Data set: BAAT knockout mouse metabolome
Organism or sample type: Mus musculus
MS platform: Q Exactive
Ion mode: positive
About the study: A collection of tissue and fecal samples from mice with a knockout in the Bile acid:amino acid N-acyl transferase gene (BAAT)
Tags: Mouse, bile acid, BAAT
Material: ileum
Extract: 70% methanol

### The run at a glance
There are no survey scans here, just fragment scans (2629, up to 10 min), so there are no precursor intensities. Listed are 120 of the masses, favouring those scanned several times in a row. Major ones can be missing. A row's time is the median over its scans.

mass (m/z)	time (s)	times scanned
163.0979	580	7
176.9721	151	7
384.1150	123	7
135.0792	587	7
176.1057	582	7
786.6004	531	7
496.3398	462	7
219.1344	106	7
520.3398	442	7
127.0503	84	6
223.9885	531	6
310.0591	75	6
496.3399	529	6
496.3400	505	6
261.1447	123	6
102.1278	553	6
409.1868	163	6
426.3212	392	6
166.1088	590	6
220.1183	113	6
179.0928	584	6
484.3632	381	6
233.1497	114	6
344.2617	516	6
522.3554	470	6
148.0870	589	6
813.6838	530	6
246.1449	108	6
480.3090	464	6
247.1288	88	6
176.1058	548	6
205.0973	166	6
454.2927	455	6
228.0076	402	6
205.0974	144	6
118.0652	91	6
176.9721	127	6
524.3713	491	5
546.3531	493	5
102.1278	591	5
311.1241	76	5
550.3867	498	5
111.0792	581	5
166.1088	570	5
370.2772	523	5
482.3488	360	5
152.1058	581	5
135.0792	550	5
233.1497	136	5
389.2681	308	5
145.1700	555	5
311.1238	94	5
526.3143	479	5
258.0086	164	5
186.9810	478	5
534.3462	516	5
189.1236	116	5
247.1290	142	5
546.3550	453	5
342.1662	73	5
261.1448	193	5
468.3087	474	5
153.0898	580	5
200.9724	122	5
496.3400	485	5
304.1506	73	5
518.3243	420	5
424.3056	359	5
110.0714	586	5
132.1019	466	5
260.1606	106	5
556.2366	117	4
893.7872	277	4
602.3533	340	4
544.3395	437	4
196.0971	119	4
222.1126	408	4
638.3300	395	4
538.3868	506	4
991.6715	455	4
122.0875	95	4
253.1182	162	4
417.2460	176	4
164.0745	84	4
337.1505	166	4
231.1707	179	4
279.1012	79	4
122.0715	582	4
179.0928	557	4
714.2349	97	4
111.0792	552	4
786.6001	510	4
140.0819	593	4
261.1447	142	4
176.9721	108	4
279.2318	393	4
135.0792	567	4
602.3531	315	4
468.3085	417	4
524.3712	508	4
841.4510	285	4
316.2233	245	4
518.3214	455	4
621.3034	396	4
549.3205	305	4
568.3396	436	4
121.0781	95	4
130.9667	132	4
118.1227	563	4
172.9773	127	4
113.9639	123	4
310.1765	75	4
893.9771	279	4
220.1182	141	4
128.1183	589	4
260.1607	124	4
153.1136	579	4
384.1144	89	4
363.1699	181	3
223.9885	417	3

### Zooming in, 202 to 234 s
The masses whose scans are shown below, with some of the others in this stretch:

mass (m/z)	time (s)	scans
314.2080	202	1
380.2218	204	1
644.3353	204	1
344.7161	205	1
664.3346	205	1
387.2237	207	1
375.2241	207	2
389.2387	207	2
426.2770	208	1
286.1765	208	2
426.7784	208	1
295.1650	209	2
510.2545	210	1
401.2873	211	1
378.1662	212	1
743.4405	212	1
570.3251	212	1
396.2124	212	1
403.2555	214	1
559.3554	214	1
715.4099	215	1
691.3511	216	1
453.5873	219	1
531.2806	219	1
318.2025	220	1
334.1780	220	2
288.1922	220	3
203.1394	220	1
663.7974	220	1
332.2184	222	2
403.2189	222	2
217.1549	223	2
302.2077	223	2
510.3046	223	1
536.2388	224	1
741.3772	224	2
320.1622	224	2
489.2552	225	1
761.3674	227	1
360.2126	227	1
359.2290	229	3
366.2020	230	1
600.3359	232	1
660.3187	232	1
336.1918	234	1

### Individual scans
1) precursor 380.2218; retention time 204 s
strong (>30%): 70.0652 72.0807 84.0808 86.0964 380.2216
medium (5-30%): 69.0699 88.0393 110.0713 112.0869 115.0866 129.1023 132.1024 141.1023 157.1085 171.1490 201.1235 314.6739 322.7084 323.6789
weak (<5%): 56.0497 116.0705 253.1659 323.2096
Small ions: 171.1490 C9H19N2O+, 157.1085 C6H13N4O+, 141.1023 C7H13N2O+, 132.1024 C6H14NO2+, 129.1023 C6H13N2O+, 115.0866 C5H11N2O+, 112.0869 C5H10N3+, 110.0713 C5H8N3+, 88.0393 C3H6NO2+, 86.0964 C5H12N+, 84.0808 C5H10N+, 72.0807 C4H10N+, 70.0652 C4H8N+, 69.0699 C5H9+. Possible markers: 86.0964 (leucine or isoleucine immonium), 84.0808 (lysine or pipecolate immonium), 70.0652 (proline immonium). Tentative formulas, best first: C16H34N3O5S+ 0.15. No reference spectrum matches.

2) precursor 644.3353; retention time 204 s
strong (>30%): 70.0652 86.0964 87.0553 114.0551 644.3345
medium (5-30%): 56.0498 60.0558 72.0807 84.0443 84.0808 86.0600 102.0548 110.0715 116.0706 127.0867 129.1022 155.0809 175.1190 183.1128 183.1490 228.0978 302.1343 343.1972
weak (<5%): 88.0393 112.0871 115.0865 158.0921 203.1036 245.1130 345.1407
Best ion formula, uncertain: C26H46N9O10+. Estimated probability 0.77.
Assigned peaks:
- 644.3345 precursor
- 302.1343 C12H20N3O6+
- 245.1130 C10H17N2O5+
- 228.0978 C9H14N3O4+
- 183.1490 C10H19N2O+
- 183.1128 C9H15N2O2+
- 175.1190 C6H15N4O2+
- 158.0921 C6H12N3O2+
- 155.0809 C7H11N2O2+
- 129.1022 C6H13N2O+
- 127.0867 C6H11N2O+
- 116.0706 C5H10NO2+
- 115.0865 C5H11N2O+
- 114.0551 C5H8NO2+
- 112.0871 C5H10N3+
- 110.0715 C5H8N3+
- 102.0548 C4H8NO2+
- 88.0393 C3H6NO2+
- 87.0553 C3H7N2O+
- 86.0964 C5H12N+
- 86.0600 C4H8NO+
- 84.0808 C5H10N+
- 84.0443 C4H6NO+
- 72.0807 C4H10N+
- 70.0652 C4H8N+
- 56.0498 C3H6N+

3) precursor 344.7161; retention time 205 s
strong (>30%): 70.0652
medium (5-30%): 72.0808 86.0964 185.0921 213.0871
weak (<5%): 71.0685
Small ions: 86.0964 C5H12N+, 72.0808 C4H10N+, 70.0652 C4H8N+. Possible markers: 70.0652 (proline immonium). No confident formula. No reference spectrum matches.

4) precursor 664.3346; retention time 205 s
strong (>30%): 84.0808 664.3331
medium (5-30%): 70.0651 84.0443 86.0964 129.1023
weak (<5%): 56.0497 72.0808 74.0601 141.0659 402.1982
Small ions: 129.1023 C6H13N2O+, 86.0964 C5H12N+, 84.0808 C5H10N+, 84.0443 C4H6NO+, 70.0651 C4H8N+. Possible markers: 86.0964 (leucine or isoleucine immonium), 84.0808 (lysine or pipecolate immonium). Tentative formulas, best first: C35H46N5O8+ 0.08. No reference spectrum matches.

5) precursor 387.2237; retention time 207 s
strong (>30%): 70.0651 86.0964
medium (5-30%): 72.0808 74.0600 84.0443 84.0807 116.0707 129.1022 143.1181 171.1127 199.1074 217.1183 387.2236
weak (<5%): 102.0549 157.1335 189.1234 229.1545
Ion C17H31N4O6+, likely [M+H]+ of C17H30N4O6; structure open. Estimated probability 0.96. Class: Polypeptides.
Assigned peaks:
- 387.2236 precursor
- 229.1545 C11H21N2O3+ loss of C6H10N2O3
- 217.1183 C9H17N2O4+ loss of C8H14N2O2
- 199.1074 C9H15N2O3+ loss of C8H16N2O3
- 189.1234 C8H17N2O3+ loss of C9H14N2O3
- 171.1127 C8H15N2O2+
- 157.1335 C8H17N2O+
- 143.1181 C7H15N2O+
- 129.1022 C6H13N2O+
- 116.0707 C5H10NO2+
- 102.0549 C4H8NO2+
- 86.0964 C5H12N+
- 84.0807 C5H10N+
- 84.0443 C4H6NO+
- 74.0600 C3H8NO+
- 72.0808 C4H10N+
- 70.0651 C4H8N+
Chance of each structure for C17H30N4O6 [M+H]+:
- CCC(C)C(NC(=O)CN)C(=O)N1CCCC1C(=O)NC(C(=O)O)C(C)O (in silico) 7%
- CC(C)CC(NC(=O)CN)C(=O)N1CCCC1C(=O)NC(C(=O)O)C(C)O (in silico) 3%
- none of these 90%

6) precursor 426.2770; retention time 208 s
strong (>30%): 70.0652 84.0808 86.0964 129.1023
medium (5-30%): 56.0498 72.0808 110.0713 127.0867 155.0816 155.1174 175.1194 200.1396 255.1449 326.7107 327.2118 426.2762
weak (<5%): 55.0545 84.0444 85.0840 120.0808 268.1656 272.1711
Small ions: 155.0816 C7H11N2O2+, 129.1023 C6H13N2O+, 127.0867 C6H11N2O+, 110.0713 C5H8N3+, 86.0964 C5H12N+, 84.0808 C5H10N+, 72.0808 C4H10N+, 70.0652 C4H8N+, 56.0498 C3H6N+. Possible markers: 86.0964 (leucine or isoleucine immonium), 84.0808 (lysine or pipecolate immonium), 70.0652 (proline immonium). No confident formula. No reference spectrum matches.

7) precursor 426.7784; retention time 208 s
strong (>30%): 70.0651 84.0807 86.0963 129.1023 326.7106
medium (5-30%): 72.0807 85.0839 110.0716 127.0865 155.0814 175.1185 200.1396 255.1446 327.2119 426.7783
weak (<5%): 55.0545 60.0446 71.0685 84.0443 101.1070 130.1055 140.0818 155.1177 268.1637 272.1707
Small ions: 155.0814 C7H11N2O2+, 129.1023 C6H13N2O+, 127.0865 C6H11N2O+, 110.0716 C5H8N3+, 86.0963 C5H12N+, 84.0807 C5H10N+, 72.0807 C4H10N+, 70.0651 C4H8N+. Possible markers: 86.0963 (leucine or isoleucine immonium), 84.0807 (lysine or pipecolate immonium), 70.0651 (proline immonium). No confident formula. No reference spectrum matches.

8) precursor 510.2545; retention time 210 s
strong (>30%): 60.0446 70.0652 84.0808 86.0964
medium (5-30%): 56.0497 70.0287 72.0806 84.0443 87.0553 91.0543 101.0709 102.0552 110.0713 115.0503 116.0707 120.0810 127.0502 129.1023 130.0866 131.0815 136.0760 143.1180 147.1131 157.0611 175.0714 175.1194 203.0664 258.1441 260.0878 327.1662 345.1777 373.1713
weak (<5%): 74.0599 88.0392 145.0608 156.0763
Best ion formula, uncertain: C21H37N5NaO8+. Another ion of the same compound would help confirm this. Estimated probability 0.50.
Assigned peaks:
- 373.1713 C15H25N4O7+ loss of C6H12NNaO
- 327.1662 C14H23N4O5+ loss of C7H14NNaO3
- 260.0878 C9H14N3O6+
- 203.0664 C7H11N2O5+
- 175.1194 C6H15N4O2+
- 175.0714 C6H11N2O4+
- 157.0611 C6H9N2O3+
- 156.0763 C6H10N3O2+
- 147.1131 C6H15N2O2+
- 145.0608 C5H9N2O3+
- 143.1180 C7H15N2O+
- 136.0760 C8H10NO+
- 131.0815 C5H11N2O2+
- 130.0866 C6H12NO2+
- 129.1023 C6H13N2O+
- 127.0502 C5H7N2O2+
- 120.0810 C8H10N+
- 116.0707 C5H10NO2+
- 115.0503 C4H7N2O2+
- 110.0713 C5H8N3+
- 102.0552 C4H8NO2+
- 101.0709 C4H9N2O+
- 91.0543 C7H7+
- 88.0392 C3H6NO2+
- 87.0553 C3H7N2O+
- 86.0964 C5H12N+
- 84.0808 C5H10N+
- 84.0443 C4H6NO+
- 74.0599 C3H8NO+
- 72.0806 C4H10N+
- 70.0652 C4H8N+
- 70.0287 C3H4NO+
- 60.0446 C2H6NO+
- 56.0497 C3H6N+

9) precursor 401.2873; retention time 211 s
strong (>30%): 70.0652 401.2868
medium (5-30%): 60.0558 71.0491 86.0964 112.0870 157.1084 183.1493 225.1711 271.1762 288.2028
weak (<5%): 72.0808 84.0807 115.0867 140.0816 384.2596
Tentatively Arg-Ile-Ile, CCC(C)C(NC(=O)C(NC(=O)C(N)CCCN=C(N)N)C(C)CC)C(=O)O or a related isomer (C18H36N6O4, [M+H]+). Estimated probability 0.52. Class: Polypeptides.
Assigned peaks:
- 401.2868 precursor
- 384.2596 C18H34N5O4+ loss of NH3
- 288.2028 C12H26N5O3+ loss of C6H11NO
- 271.1762 C12H23N4O3+ loss of C6H14N2O
- 225.1711 C11H21N4O+ loss of C7H16N2O3
- 183.1493 C10H19N2O+
- 157.1084 C6H13N4O+
- 140.0816 C6H10N3O+
- 115.0867 C5H11N2O+
- 112.0870 C5H10N3+
- 86.0964 C5H12N+
- 84.0807 C5H10N+
- 72.0808 C4H10N+
- 71.0491 C4H7O+
- 70.0652 C4H8N+
Chance of each structure for C18H36N6O4 [M+H]+:
- Arg-Ile-Ile, CCC(C)C(NC(=O)C(NC(=O)C(N)CCCN=C(N)N)C(C)CC)C(=O)O 11%
- Arg-Leu-Leu, CC(C)CC(NC(=O)C(CC(C)C)NC(=O)C(N)CCCN=C(N)N)C(=O)O 5%
- Arg-Leu-Ile, CCC(C)C(NC(=O)C(CC(C)C)NC(=O)C(N)CCCN=C(N)N)C(=O)O 4%
- none of these 80%

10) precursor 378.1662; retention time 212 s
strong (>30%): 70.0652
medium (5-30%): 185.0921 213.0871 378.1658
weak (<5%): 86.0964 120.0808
Likely Pro-Asp-Phe, O=C(O)CC(NC(=O)C1CCCN1)C(=O)NC(Cc1ccccc1)C(=O)O or a close isomer (C18H23N3O6, [M+H]+). Estimated probability 0.75.
Assigned peaks:
- 378.1658 precursor
- 213.0871 C9H13N2O4+ loss of C9H11NO2
- 185.0921 C8H13N2O3+ loss of C10H11NO3
- 120.0808 C8H10N+
- 86.0964 C5H12N+
- 70.0652 C4H8N+

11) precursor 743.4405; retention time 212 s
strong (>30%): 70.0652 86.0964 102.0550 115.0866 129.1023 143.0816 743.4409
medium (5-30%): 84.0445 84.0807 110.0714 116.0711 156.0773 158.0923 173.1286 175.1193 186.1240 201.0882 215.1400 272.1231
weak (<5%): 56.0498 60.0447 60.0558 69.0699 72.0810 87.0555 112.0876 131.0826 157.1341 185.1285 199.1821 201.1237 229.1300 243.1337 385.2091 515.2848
Small ions: 173.1286 C8H17N2O2+, 158.0923 C6H12N3O2+, 143.0816 C6H11N2O2+, 129.1023 C6H13N2O+, 116.0711 C5H10NO2+, 115.0866 C5H11N2O+, 110.0714 C5H8N3+, 102.0550 C4H8NO2+, 86.0964 C5H12N+, 84.0807 C5H10N+, 84.0445 C4H6NO+, 72.0810 C4H10N+, 70.0652 C4H8N+, 69.0699 C5H9+, 56.0498 C3H6N+. Possible markers: 110.0714 (histidine immonium), 86.0964 (leucine or isoleucine immonium), 84.0807 (lysine or pipecolate immonium). No confident formula. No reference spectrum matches.

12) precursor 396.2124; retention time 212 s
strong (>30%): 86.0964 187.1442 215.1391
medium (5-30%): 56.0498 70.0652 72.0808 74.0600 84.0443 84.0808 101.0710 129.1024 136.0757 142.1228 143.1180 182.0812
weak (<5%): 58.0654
Ion C19H30N3O6+, likely [M+H]+ of C19H29N3O6; structure open. Estimated probability 0.99. Class: Polypeptides.
Assigned peaks:
- 215.1391 C10H19N2O3+ loss of C9H11NO3
- 187.1442 C9H19N2O2+
- 182.0812 C9H12NO3+
- 143.1180 C7H15N2O+
- 142.1228 C8H16NO+
- 136.0757 C8H10NO+
- 129.1024 C6H13N2O+
- 101.0710 C4H9N2O+
- 86.0964 C5H12N+
- 84.0808 C5H10N+
- 84.0443 C4H6NO+
- 74.0600 C3H8NO+
- 72.0808 C4H10N+
- 70.0652 C4H8N+
- 58.0654 C3H8N+
- 56.0498 C3H6N+
Chance of each structure for C19H29N3O6 [M+H]+:
- Thr-Leu-Tyr, CC(C)CC(NC(=O)C(N)C(C)O)C(=O)NC(Cc1ccc(O)cc1)C(=O)O 27%
- Thr-Ile-Tyr, CCC(C)C(NC(=O)C(N)C(C)O)C(=O)NC(Cc1ccc(O)cc1)C(=O)O 11%
- none of these 62%

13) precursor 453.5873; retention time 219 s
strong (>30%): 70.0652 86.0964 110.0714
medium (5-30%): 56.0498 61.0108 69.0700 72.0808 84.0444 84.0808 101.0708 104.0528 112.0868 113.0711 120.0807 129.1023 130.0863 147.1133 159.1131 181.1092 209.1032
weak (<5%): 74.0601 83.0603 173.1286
Small ions: 159.1131 C7H15N2O2+, 147.1133 C6H15N2O2+, 130.0863 C6H12NO2+, 129.1023 C6H13N2O+, 120.0807 C8H10N+, 113.0711 C5H9N2O+, 112.0868 C5H10N3+, 110.0714 C5H8N3+, 101.0708 C4H9N2O+, 86.0964 C5H12N+, 84.0808 C5H10N+, 84.0444 C4H6NO+, 72.0808 C4H10N+, 70.0652 C4H8N+, 69.0700 C5H9+, 56.0498 C3H6N+. Possible markers: 110.0714 (histidine immonium), 86.0964 (leucine or isoleucine immonium), 84.0808 (lysine or pipecolate immonium). No confident formula. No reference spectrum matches.

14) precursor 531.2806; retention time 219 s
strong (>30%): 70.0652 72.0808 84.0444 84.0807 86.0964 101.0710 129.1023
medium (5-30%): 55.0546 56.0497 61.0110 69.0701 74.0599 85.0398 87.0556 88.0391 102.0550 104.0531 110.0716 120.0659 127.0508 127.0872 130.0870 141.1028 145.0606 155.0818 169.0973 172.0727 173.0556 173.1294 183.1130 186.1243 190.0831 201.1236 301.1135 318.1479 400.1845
Small ions: 173.0556 C6H9N2O4+, 169.0973 C8H13N2O2+, 155.0818 C7H11N2O2+, 145.0606 C5H9N2O3+, 141.1028 C7H13N2O+, 129.1023 C6H13N2O+, 127.0872 C6H11N2O+, 127.0508 C5H7N2O2+, 120.0659 C4H10NO3+, 110.0716 C5H8N3+, 102.0550 C4H8NO2+, 101.0710 C4H9N2O+, 88.0391 C3H6NO2+, 87.0556 C3H7N2O+, 86.0964 C5H12N+, 85.0398 C3H5N2O+, 84.0807 C5H10N+, 84.0444 C4H6NO+, 74.0599 C3H8NO+, 72.0808 C4H10N+, 70.0652 C4H8N+, 69.0701 C5H9+, 56.0497 C3H6N+, 55.0546 C4H7+. Possible markers: 86.0964 (leucine or isoleucine immonium), 84.0807 (lysine or pipecolate immonium), 84.0444 (glutamate or glutamine fragment). Tentative formulas, best first: C27H39N4O7+ 0.09. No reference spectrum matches.

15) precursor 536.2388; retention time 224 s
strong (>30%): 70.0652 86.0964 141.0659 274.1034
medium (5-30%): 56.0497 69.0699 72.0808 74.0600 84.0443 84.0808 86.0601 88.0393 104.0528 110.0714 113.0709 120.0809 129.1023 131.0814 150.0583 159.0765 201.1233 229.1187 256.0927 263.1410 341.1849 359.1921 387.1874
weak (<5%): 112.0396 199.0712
Ion C21H38N5O9S+, likely [M+H]+ of C21H37N5O9S; structure open. Estimated probability 0.82.
Assigned peaks:
- 387.1874 C16H27N4O7+ loss of C5H11NO2S
- 359.1921 C15H27N4O6+ loss of C6H11NO3S
- 274.1034 C10H16N3O6+
- 256.0927 C10H14N3O5+
- 229.1187 C10H17N2O4+
- 201.1233 C9H17N2O3+
- 199.0712 C8H11N2O4+
- 159.0765 C6H11N2O3+
- 150.0583 C5H12NO2S+
- 141.0659 C6H9N2O2+
- 131.0814 C5H11N2O2+
- 129.1023 C6H13N2O+
- 120.0809 C8H10N+
- 113.0709 C5H9N2O+
- 112.0396 C5H6NO2+
- 110.0714 C5H8N3+
- 104.0528 C4H10NS+
- 88.0393 C3H6NO2+
- 86.0964 C5H12N+
- 86.0601 C4H8NO+
- 84.0808 C5H10N+
- 84.0443 C4H6NO+
- 74.0600 C3H8NO+
- 72.0808 C4H10N+
- 70.0652 C4H8N+
- 69.0699 C5H9+
- 56.0497 C3H6N+
Chance of each structure for C21H37N5O9S [M+H]+:
- CCC(C)C(NC(=O)C(CC(=O)O)NC(=O)C(NC(=O)CN)C(C)O)C(=O)NC(CCSC)C(=O)O (in silico) 16%
- none of these 84%

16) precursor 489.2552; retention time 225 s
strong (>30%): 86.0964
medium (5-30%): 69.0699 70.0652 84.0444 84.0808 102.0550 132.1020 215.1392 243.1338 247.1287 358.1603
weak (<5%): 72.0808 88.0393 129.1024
Ion C21H37N4O9+, likely [M+H]+ of C21H36N4O9; structure open. Estimated probability 0.87. Class: Polypeptides.
Assigned peaks:
- 358.1603 C15H24N3O7+ loss of C6H13NO2
- 247.1287 C10H19N2O5+
- 243.1338 C11H19N2O4+
- 215.1392 C10H19N2O3+
- 132.1020 C6H14NO2+
- 129.1024 C6H13N2O+
- 102.0550 C4H8NO2+
- 88.0393 C3H6NO2+
- 86.0964 C5H12N+
- 84.0808 C5H10N+
- 84.0444 C4H6NO+
- 72.0808 C4H10N+
- 70.0652 C4H8N+
- 69.0699 C5H9+

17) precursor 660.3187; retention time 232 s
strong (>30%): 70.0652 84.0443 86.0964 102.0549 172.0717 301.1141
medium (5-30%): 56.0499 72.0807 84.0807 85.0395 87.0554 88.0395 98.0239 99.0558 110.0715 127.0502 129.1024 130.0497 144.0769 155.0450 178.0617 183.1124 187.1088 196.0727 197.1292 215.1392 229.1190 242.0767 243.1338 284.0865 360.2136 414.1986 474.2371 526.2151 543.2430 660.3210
Best ion formula, uncertain: C27H46N7O12+. The call may need more than this one scan. Estimated probability 0.80.
Assigned peaks:
- 660.3210 precursor
- 526.2151 C22H32N5O10+ loss of C5H14N2O2
- 284.0865 C9H12N6O5+•
- 243.1338 C11H19N2O4+
- 242.0767 C9H12N3O5+
- 215.1392 C10H19N2O3+
- 197.1292 C10H17N2O2+
- 183.1124 C9H15N2O2+
- 178.0617 C8H8N3O2+
- 172.0717 C6H10N3O3+
- 155.0450 C6H7N2O3+
- 144.0769 C5H10N3O2+
- 130.0497 C5H8NO3+
- 129.1024 C6H13N2O+
- 127.0502 C5H7N2O2+
- 110.0715 C5H8N3+
- 102.0549 C4H8NO2+
- 99.0558 C4H7N2O+
- 98.0239 C4H4NO2+
- 88.0395 C3H6NO2+
- 87.0554 C3H7N2O+
- 86.0964 C5H12N+
- 85.0395 C3H5N2O+
- 84.0807 C5H10N+
- 84.0443 C4H6NO+
- 72.0807 C4H10N+
- 70.0652 C4H8N+
- 56.0499 C3H6N+
Chance of each structure for C27H45N7O12 [M+H]+:
- CCC(C)C(N)C(=O)NCC(=O)NC(C(=O)NC(CC(=O)O)C(=O)NC(CCC(N)=O)C(=O)NC(CCC(=O)O)C(=O)O)C(C)C (in silico) 15%
- none of these 85%

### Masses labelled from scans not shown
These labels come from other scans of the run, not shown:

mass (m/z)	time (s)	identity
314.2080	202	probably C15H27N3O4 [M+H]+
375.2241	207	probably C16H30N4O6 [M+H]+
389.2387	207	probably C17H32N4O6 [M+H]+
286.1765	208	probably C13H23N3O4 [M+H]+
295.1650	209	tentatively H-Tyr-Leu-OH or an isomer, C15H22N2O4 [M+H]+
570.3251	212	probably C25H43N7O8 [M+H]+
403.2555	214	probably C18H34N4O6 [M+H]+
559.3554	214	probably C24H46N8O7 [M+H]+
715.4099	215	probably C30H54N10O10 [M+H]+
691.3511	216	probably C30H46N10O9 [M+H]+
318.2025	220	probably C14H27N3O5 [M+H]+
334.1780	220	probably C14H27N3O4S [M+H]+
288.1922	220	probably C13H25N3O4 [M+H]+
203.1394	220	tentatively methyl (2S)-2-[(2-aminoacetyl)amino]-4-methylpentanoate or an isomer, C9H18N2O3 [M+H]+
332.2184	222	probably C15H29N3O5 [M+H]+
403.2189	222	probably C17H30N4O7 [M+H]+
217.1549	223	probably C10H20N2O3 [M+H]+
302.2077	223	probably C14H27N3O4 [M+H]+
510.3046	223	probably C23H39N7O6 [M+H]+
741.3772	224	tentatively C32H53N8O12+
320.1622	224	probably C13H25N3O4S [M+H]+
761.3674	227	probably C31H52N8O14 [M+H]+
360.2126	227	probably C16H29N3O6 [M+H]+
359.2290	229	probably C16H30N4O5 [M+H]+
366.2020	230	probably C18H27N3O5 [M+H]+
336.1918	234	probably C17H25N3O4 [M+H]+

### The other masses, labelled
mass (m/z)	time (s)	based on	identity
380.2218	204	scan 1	no label
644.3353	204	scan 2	tentatively C26H46N9O10+
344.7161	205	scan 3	no label
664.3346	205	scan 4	no label
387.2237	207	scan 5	probably C17H30N4O6 [M+H]+
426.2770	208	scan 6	no label
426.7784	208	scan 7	no label
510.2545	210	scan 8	tentatively C21H37N5NaO8+
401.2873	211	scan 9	tentatively Arg-Ile-Ile or an isomer, C18H36N6O4 [M+H]+
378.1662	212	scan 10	likely Pro-Asp-Phe or an isomer, C18H23N3O6 [M+H]+
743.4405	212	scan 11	no label
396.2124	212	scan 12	probably C19H29N3O6 [M+H]+
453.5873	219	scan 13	no label
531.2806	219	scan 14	no label
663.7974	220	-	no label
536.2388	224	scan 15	probably C21H37N5O9S [M+H]+
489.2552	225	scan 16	probably C21H36N4O9 [M+H]+
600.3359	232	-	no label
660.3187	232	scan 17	tentatively C27H46N7O12+